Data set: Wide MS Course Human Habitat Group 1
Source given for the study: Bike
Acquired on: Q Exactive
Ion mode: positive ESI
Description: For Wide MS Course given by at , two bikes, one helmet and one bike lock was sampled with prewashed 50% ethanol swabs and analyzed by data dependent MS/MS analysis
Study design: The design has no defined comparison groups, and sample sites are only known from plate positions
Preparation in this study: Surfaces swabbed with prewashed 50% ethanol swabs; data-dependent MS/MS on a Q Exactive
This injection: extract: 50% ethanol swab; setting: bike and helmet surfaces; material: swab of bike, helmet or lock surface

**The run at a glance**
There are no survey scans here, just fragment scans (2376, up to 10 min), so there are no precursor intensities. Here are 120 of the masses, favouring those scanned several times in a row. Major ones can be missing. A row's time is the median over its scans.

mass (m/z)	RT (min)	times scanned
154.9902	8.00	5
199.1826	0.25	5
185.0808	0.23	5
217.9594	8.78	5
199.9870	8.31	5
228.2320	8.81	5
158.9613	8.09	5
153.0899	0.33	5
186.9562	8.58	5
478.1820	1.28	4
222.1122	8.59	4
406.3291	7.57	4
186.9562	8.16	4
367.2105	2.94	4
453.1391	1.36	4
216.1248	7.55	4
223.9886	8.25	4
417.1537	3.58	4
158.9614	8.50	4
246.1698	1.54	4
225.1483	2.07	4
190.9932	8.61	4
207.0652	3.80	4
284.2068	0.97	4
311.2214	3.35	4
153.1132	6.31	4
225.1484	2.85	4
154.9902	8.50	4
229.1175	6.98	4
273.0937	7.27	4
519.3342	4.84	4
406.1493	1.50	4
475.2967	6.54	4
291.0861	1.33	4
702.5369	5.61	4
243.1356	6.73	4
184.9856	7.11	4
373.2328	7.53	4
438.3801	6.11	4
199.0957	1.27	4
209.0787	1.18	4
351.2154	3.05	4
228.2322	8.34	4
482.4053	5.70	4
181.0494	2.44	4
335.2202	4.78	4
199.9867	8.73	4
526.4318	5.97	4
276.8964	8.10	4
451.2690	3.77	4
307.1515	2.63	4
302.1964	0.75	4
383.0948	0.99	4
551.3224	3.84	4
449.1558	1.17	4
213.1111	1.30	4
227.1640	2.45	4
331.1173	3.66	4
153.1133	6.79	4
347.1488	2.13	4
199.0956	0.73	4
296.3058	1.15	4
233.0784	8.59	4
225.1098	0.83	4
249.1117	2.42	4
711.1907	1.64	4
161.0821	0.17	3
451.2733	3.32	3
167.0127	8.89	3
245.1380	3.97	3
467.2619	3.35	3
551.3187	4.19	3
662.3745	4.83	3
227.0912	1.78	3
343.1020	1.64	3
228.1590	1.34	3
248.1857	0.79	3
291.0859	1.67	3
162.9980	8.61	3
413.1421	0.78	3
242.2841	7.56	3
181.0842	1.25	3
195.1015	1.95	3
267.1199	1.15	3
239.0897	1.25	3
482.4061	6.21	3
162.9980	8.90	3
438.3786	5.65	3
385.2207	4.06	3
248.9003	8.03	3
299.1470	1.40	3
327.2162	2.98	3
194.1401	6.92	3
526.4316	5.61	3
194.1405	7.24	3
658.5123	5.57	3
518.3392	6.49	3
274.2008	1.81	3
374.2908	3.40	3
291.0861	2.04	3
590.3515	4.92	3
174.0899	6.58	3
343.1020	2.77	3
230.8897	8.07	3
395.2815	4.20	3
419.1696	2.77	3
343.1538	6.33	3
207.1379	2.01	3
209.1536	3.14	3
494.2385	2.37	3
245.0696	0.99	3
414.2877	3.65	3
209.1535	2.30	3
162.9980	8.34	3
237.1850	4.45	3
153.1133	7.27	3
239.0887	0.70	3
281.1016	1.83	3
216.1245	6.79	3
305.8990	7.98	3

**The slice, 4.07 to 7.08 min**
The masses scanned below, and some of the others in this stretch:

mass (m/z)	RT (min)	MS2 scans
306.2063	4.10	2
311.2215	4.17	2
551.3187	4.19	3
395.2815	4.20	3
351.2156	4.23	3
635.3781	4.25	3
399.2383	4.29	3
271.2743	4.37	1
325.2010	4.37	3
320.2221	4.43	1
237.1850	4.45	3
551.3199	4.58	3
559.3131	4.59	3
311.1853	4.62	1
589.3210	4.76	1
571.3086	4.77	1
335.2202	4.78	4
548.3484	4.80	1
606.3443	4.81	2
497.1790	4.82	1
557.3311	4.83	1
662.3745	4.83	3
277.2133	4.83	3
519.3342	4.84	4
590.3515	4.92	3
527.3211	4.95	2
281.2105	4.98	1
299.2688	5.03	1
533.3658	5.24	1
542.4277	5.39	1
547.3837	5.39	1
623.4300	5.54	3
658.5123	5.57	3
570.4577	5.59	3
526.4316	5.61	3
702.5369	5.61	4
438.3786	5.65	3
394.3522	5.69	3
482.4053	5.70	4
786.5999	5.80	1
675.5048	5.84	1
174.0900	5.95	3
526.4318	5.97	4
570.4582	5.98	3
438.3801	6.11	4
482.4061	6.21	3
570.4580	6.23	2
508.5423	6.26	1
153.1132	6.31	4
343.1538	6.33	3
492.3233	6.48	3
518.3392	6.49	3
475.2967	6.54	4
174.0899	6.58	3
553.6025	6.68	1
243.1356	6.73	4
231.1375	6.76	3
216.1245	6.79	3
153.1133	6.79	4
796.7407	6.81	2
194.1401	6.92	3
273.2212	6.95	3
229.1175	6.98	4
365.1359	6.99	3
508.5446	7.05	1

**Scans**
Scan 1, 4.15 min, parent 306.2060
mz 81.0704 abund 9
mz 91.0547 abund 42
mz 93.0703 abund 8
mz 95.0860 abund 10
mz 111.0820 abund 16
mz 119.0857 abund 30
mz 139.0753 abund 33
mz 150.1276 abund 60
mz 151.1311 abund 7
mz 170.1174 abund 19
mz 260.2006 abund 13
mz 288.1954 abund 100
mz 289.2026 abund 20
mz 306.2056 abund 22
Ion formula C18H28NO3+; adduct and structure open.
Peak assignments: m/z 306.2056 C18H28NO3+ (precursor); m/z 288.1954 C18H26NO2+; m/z 260.2006 C17H26NO+; m/z 170.1174 C9H16NO2+; m/z 150.1276 C10H16N+; m/z 139.0753 C8H11O2+; m/z 119.0857 C9H11+; m/z 95.0860 C7H11+; m/z 93.0703 C7H9+; m/z 91.0547 C7H7+; m/z 81.0704 C6H9+

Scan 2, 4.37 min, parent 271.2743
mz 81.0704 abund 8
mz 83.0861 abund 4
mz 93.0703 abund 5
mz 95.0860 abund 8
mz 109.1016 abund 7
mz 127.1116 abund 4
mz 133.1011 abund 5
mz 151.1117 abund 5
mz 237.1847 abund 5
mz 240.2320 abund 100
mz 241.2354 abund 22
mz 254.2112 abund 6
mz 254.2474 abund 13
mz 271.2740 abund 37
Likely formula C16H34N2O ([M+H]+, ion C16H35N2O+).
Peak assignments: m/z 271.2740 C16H35N2O+ (precursor); m/z 254.2474 C16H32NO+; m/z 240.2320 C15H30NO+; m/z 127.1116 C8H15O+; m/z 109.1016 C8H13+; m/z 95.0860 C7H11+; m/z 93.0703 C7H9+; m/z 83.0861 C6H11+; m/z 81.0704 C6H9+
Structure candidates for C16H34N2O [M+H]+, most likely first: N-[3-(methylamino)propyl]dodecanamide, CCCCCCCCCCCC(=O)NCCCNC (25%); something else (75%)

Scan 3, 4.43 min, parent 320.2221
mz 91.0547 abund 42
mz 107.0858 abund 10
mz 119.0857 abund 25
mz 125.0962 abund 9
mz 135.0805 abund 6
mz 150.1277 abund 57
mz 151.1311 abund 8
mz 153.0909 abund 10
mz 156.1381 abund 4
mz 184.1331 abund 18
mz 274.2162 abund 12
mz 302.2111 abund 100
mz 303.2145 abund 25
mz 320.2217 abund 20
Likely formula C19H29NO3 ([M+H]+, ion C19H30NO3+).
Peak assignments: m/z 320.2217 C19H30NO3+ (precursor); m/z 302.2111 C19H28NO2+; m/z 274.2162 C18H28NO+; m/z 184.1331 C10H18NO2+; m/z 156.1381 C9H18NO+; m/z 150.1277 C10H16N+; m/z 119.0857 C9H11+; m/z 107.0858 C8H11+; m/z 91.0547 C7H7+

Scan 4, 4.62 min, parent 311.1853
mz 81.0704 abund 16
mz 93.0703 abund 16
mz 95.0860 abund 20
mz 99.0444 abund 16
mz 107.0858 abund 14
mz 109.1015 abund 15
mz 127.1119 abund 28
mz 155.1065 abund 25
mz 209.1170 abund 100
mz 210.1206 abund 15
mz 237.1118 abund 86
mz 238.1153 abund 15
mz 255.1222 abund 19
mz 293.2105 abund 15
Ion formula probably C17H27O5+.
Peak assignments: m/z 255.1222 C13H19O5+; m/z 237.1118 C13H17O4+; m/z 209.1170 C12H17O3+; m/z 155.1065 C9H15O2+; m/z 127.1119 C8H15O+; m/z 109.1015 C8H13+; m/z 107.0858 C8H11+; m/z 99.0444 C5H7O2+; m/z 95.0860 C7H11+; m/z 93.0703 C7H9+; m/z 81.0704 C6H9+

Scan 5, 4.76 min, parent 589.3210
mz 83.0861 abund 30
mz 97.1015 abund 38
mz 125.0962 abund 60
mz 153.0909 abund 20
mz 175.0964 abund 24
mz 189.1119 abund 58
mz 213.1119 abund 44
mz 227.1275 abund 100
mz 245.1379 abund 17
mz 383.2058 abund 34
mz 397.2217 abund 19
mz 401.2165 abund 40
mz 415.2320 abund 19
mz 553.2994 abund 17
Ion formula C29H49O12+; adduct and structure open. Class: Glycerolipids.
Peak assignments: m/z 553.2994 C29H45O10+; m/z 415.2320 C21H35O8+; m/z 401.2165 C20H33O8+; m/z 397.2217 C21H33O7+; m/z 383.2058 C20H31O7+; m/z 245.1379 C12H21O5+; m/z 227.1275 C12H19O4+; m/z 213.1119 C11H17O4+; m/z 189.1119 C9H17O4+; m/z 175.0964 C8H15O4+; m/z 97.1015 C7H13+; m/z 83.0861 C6H11+

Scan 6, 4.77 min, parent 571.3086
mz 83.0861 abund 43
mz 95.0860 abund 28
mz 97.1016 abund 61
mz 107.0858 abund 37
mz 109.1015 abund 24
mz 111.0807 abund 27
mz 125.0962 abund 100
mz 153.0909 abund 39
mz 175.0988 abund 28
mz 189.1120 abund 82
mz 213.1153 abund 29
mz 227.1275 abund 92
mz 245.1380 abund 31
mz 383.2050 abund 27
Ion formula probably C29H47O11+. Another ion of the same compound would help confirm this.
Peak assignments: m/z 245.1380 C12H21O5+; m/z 227.1275 C12H19O4+; m/z 189.1120 C9H17O4+; m/z 111.0807 C7H11O+; m/z 109.1015 C8H13+; m/z 107.0858 C8H11+; m/z 97.1016 C7H13+; m/z 95.0860 C7H11+; m/z 83.0861 C6H11+

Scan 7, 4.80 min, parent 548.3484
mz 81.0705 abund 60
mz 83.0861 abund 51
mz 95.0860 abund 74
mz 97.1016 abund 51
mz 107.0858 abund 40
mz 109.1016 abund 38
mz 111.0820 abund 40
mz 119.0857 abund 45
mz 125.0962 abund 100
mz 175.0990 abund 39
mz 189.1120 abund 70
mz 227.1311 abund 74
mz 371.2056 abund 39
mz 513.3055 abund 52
Low-mass fragments fit 119.0857 C9H11+, 109.1016 C8H13+, 107.0858 C8H11+, 97.1016 C7H13+, 95.0860 C7H11+, 83.0861 C6H11+, 81.0705 C6H9+.

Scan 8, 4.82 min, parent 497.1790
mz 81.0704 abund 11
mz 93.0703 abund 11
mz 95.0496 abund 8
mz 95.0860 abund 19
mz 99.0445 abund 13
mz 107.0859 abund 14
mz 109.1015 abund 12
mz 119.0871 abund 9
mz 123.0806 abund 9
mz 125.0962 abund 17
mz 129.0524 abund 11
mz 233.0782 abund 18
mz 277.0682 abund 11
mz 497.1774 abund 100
Level 4: C25H30O9 | [M+Na]+.
Peak assignments: m/z 497.1774 C25H30NaO9+ (precursor); m/z 277.0682 C12H14NaO6+; m/z 233.0782 C11H14NaO4+; m/z 129.0524 C4H10NaO3+; m/z 109.1015 C8H13+; m/z 107.0859 C8H11+; m/z 99.0445 C5H7O2+; m/z 95.0860 C7H11+; m/z 95.0496 C6H7O+; m/z 93.0703 C7H9+; m/z 81.0704 C6H9+

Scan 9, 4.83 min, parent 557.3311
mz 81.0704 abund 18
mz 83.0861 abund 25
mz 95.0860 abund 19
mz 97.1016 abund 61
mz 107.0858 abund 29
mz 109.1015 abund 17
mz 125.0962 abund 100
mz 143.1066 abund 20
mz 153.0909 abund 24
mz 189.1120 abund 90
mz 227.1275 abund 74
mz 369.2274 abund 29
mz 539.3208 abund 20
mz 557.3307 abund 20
Formula only (level 4): ion C29H49O10+; adduct uncertain.
Peak assignments: m/z 557.3307 C29H49O10+ (precursor); m/z 539.3208 C29H47O9+; m/z 369.2274 C20H33O6+; m/z 227.1275 C12H19O4+; m/z 189.1120 C9H17O4+; m/z 143.1066 C8H15O2+; m/z 109.1015 C8H13+; m/z 107.0858 C8H11+; m/z 97.1016 C7H13+; m/z 95.0860 C7H11+; m/z 83.0861 C6H11+; m/z 81.0704 C6H9+

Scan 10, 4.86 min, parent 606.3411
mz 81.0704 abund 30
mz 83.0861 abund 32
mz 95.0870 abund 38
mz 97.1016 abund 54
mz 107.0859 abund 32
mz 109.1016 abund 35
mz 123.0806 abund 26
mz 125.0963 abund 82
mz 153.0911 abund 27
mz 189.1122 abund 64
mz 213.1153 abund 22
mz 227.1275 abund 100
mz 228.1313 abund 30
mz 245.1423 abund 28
Low-mass fragments fit 109.1016 C8H13+, 107.0859 C8H11+, 97.1016 C7H13+, 83.0861 C6H11+, 81.0704 C6H9+.

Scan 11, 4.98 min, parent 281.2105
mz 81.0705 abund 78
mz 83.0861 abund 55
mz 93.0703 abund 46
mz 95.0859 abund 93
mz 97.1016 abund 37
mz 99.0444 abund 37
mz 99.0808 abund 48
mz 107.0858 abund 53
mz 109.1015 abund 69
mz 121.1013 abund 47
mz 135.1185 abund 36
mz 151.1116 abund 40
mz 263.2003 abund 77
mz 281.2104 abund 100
Likely formula C17H28O3 ([M+H]+, ion C17H29O3+).
Peak assignments: m/z 281.2104 C17H29O3+ (precursor); m/z 263.2003 C17H27O2+; m/z 151.1116 C10H15O+; m/z 109.1015 C8H13+; m/z 107.0858 C8H11+; m/z 99.0808 C6H11O+; m/z 99.0444 C5H7O2+; m/z 97.1016 C7H13+; m/z 95.0859 C7H11+; m/z 93.0703 C7H9+; m/z 83.0861 C6H11+; m/z 81.0705 C6H9+

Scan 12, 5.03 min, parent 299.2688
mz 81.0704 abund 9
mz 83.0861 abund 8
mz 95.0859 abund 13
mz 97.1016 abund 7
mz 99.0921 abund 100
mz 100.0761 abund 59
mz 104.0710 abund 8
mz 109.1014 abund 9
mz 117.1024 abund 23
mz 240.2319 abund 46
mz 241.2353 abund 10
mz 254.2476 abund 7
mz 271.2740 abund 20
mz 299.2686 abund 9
Likely formula C17H34N2O2 ([M+H]+, ion C17H35N2O2+).
Peak assignments: m/z 299.2686 C17H35N2O2+ (precursor); m/z 271.2740 C16H35N2O+; m/z 254.2476 C16H32NO+; m/z 240.2319 C15H30NO+; m/z 117.1024 C5H13N2O+; m/z 109.1014 C8H13+; m/z 104.0710 C4H10NO2+; m/z 100.0761 C5H10NO+; m/z 99.0921 C5H11N2+; m/z 97.1016 C7H13+; m/z 95.0859 C7H11+; m/z 83.0861 C6H11+; m/z 81.0704 C6H9+
Structure candidates for C17H34N2O2 [M+H]+, most likely first: CCCCCCCCCCCC(=O)NCCCN(C)C=O (in silico) (8%); CCCCCCCCCCCC(=O)NCCCCNC=O (in silico) (3%); something else (89%)

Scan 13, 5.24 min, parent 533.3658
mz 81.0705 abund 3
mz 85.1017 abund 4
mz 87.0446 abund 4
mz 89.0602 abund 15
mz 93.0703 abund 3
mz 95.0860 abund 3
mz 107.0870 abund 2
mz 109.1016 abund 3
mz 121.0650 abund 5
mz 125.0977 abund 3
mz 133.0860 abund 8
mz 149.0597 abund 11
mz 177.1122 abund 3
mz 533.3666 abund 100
Likely formula C26H54O9 ([M+Na]+, ion C26H54NaO9+). Another ion of the same compound would help confirm this.
Peak assignments: m/z 533.3666 C26H54NaO9+ (precursor); m/z 177.1122 C8H17O4+; m/z 149.0597 C9H9O2+; m/z 121.0650 C8H9O+; m/z 109.1016 C8H13+; m/z 95.0860 C7H11+; m/z 93.0703 C7H9+; m/z 89.0602 C4H9O2+; m/z 87.0446 C4H7O2+; m/z 85.1017 C6H13+; m/z 81.0705 C6H9+

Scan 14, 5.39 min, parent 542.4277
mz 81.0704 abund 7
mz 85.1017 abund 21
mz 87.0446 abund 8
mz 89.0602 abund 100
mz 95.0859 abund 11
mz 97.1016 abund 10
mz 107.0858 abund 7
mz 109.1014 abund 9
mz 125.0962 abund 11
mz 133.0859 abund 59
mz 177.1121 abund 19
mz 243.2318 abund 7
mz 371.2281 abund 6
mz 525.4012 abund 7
[M+NH4]+ of C27H56O9; a weak lead is CCCCCCCCCCCOCCOCCOCCOCCOCCOCCOCCOCCO or something close to it. Class: Organooxygen compounds.
Peak assignments: m/z 525.4012 C27H57O9+; m/z 371.2281 C16H35O9+; m/z 243.2318 C15H31O2+; m/z 177.1121 C8H17O4+; m/z 109.1014 C8H13+; m/z 107.0858 C8H11+; m/z 97.1016 C7H13+; m/z 95.0859 C7H11+; m/z 89.0602 C4H9O2+; m/z 87.0446 C4H7O2+; m/z 85.1017 C6H13+; m/z 81.0704 C6H9+

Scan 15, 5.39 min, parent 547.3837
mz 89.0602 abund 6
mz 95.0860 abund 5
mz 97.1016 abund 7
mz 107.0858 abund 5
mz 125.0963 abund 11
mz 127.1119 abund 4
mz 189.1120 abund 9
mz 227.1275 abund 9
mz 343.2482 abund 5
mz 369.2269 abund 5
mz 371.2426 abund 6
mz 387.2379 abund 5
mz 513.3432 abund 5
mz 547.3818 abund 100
Elutes with scan 14, and together they fit one molecule, C27H56O9, as [M+NH4]+ there and [M+Na]+ here. The ion is then C27H56NaO9+.
Peak assignments: m/z 547.3818 C27H56NaO9+ (precursor); m/z 227.1275 C12H19O4+; m/z 189.1120 C9H17O4+; m/z 127.1119 C8H15O+; m/z 107.0858 C8H11+; m/z 97.1016 C7H13+; m/z 95.0860 C7H11+; m/z 89.0602 C4H9O2+

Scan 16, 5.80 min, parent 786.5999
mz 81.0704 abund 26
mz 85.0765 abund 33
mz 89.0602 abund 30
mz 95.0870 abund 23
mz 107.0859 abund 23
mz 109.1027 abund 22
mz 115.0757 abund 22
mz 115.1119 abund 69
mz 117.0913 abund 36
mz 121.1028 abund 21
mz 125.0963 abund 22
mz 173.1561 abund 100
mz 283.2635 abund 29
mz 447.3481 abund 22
Ion formula probably C44H85NO8P+.

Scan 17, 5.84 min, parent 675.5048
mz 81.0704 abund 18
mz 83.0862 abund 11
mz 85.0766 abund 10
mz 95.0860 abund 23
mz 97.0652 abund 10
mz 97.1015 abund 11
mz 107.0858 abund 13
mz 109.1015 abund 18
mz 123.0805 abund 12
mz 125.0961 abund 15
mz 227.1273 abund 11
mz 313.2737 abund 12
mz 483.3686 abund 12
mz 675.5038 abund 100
Low-mass fragments fit 109.1015 C8H13+, 107.0858 C8H11+, 97.1015 C7H13+, 97.0652 C6H9O+, 95.0860 C7H11+, 85.0766 C4H9N2+, 81.0704 C6H9+. Tentative formulas, best first: C38H67N4O6+ 0.20.

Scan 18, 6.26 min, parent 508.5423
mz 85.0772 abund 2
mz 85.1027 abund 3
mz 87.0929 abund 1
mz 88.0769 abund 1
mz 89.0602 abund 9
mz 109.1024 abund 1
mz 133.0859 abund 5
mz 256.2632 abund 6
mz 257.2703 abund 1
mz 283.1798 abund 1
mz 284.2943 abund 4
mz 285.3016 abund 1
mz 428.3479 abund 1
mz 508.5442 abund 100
Low-mass fragments fit 89.0602 C4H9O2+. Commonly read as 89.0602 (polyethylene glycol unit), though other structures fit.

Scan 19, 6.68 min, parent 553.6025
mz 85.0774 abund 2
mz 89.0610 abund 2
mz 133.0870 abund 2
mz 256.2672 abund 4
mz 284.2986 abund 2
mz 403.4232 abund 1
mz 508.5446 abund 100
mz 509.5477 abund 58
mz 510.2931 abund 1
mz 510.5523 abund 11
Likely formula C36H73NO ([M+NH4]+, ion C36H77N2O+).
Peak assignments: m/z 508.5446 C34H70NO+
Structure candidates for C36H73NO [M+NH4]+, most likely first: N-octadecyloctadecanamide, CCCCCCCCCCCCCCCCCCNC(=O)CCCCCCCCCCCCCCCCC (11%); CCCCCCCCCCCCCCCCCCCCNC(=O)CCCCCCCCCCCCCCC (in silico) (10%); something else (79%)

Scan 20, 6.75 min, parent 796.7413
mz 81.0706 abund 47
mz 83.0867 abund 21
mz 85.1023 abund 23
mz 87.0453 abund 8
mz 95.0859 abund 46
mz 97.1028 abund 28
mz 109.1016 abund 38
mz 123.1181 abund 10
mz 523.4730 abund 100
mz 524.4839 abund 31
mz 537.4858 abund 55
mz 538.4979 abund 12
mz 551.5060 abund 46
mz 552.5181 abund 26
Level 3: TG 46:0 | C49H94O6 | [M+NH4]+.
Peak assignments: m/z 523.4730 C33H63O4+; m/z 109.1016 C8H13+; m/z 95.0859 C7H11+; m/z 81.0706 C6H9+

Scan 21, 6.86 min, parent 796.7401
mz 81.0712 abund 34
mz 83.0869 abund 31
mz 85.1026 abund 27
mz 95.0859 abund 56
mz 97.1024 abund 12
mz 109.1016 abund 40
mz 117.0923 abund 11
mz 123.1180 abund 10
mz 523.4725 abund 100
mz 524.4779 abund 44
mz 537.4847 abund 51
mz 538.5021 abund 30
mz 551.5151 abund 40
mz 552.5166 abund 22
Level 3: TG 46:0 | C49H94O6 | [M+NH4]+.
Peak assignments: m/z 523.4725 C33H63O4+; m/z 109.1016 C8H13+; m/z 95.0859 C7H11+

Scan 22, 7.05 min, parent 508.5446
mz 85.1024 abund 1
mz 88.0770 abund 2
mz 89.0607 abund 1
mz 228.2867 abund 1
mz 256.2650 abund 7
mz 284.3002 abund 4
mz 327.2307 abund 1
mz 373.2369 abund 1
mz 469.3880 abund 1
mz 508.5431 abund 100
Ion formula probably C34H70NO+.

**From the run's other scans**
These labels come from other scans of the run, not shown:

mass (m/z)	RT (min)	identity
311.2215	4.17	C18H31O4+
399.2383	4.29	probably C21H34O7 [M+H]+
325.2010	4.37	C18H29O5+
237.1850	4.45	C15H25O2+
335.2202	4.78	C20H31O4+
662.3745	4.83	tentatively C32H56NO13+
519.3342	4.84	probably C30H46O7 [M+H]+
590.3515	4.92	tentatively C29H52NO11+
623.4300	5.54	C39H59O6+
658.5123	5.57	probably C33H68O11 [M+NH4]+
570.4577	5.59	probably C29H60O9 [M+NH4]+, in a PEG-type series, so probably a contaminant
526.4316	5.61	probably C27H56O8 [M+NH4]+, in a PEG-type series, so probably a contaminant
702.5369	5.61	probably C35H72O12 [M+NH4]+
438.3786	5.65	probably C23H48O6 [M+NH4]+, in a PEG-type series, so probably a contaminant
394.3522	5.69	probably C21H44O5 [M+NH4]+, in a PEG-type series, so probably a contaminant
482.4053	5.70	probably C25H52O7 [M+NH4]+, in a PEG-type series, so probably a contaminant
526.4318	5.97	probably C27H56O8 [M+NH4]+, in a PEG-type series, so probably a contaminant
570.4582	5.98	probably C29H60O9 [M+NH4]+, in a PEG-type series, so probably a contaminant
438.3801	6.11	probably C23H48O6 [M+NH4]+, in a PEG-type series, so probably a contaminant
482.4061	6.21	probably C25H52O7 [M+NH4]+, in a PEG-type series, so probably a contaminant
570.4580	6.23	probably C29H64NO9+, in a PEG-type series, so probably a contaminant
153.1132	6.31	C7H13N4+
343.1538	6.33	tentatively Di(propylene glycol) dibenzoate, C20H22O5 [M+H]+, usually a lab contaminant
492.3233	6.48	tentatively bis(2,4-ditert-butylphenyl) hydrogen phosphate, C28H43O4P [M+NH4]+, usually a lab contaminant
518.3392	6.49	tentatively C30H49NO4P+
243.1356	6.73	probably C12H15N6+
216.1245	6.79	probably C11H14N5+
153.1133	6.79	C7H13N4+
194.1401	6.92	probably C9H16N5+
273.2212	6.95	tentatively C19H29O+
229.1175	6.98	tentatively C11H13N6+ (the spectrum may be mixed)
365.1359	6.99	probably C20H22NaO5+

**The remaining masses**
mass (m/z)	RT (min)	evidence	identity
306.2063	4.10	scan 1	C18H28NO3+
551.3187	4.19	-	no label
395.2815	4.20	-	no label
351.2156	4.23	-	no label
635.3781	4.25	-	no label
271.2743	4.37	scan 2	probably C16H34N2O [M+H]+
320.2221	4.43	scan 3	probably C19H29NO3 [M+H]+
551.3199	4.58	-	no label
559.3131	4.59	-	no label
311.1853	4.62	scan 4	tentatively C17H27O5+
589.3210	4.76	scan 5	C29H49O12+
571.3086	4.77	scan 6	tentatively C29H47O11+
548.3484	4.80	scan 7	no label
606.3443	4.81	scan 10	no label
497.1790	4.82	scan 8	probably C25H30O9 [M+Na]+
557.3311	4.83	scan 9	C29H49O10+
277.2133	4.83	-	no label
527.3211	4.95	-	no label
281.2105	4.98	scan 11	probably C17H28O3 [M+H]+
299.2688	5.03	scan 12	probably C17H34N2O2 [M+H]+
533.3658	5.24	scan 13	probably C26H54O9 [M+Na]+
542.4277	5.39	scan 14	tentatively CCCCCCCCCCCOCCOCCOCCOCCOCCOCCOCCOCCO or an isomer, C27H56O9 [M+NH4]+, usually a lab contaminant
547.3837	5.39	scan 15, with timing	probably [M+Na]+ of the molecule that gives 542.4277 (tentatively CCCCCCCCCCCOCCOCCOCCOCCOCCOCCOCCOCCO or an isomer), usually a lab contaminant
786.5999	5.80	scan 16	tentatively C44H85NO8P+
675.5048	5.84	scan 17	no label
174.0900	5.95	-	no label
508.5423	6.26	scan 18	no label
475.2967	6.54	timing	probably [M+H]+ of the molecule that gives 492.3233 (C28H43O4P), usually a lab contaminant
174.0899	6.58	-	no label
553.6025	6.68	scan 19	probably C36H73NO [M+NH4]+
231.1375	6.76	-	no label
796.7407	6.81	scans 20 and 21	TG 46:0, C49H94O6 [M+NH4]+
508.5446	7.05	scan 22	tentatively C34H70NO+

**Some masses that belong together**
- At 5.39 min, 2 masses probably come from one molecule, tentatively CCCCCCCCCCCOCCOCCOCCOCCOCCOCCOCCOCCO or an isomer (C27H56O9), usually a lab contaminant: 542.4277 [M+NH4]+ and 547.3837 [M+Na]+.
- At 6.48 min, 2 masses probably come from one molecule, tentatively bis(2,4-ditert-butylphenyl) hydrogen phosphate (C28H43O4P), usually a lab contaminant: 492.3233 [M+NH4]+ and 475.2967 [M+H]+.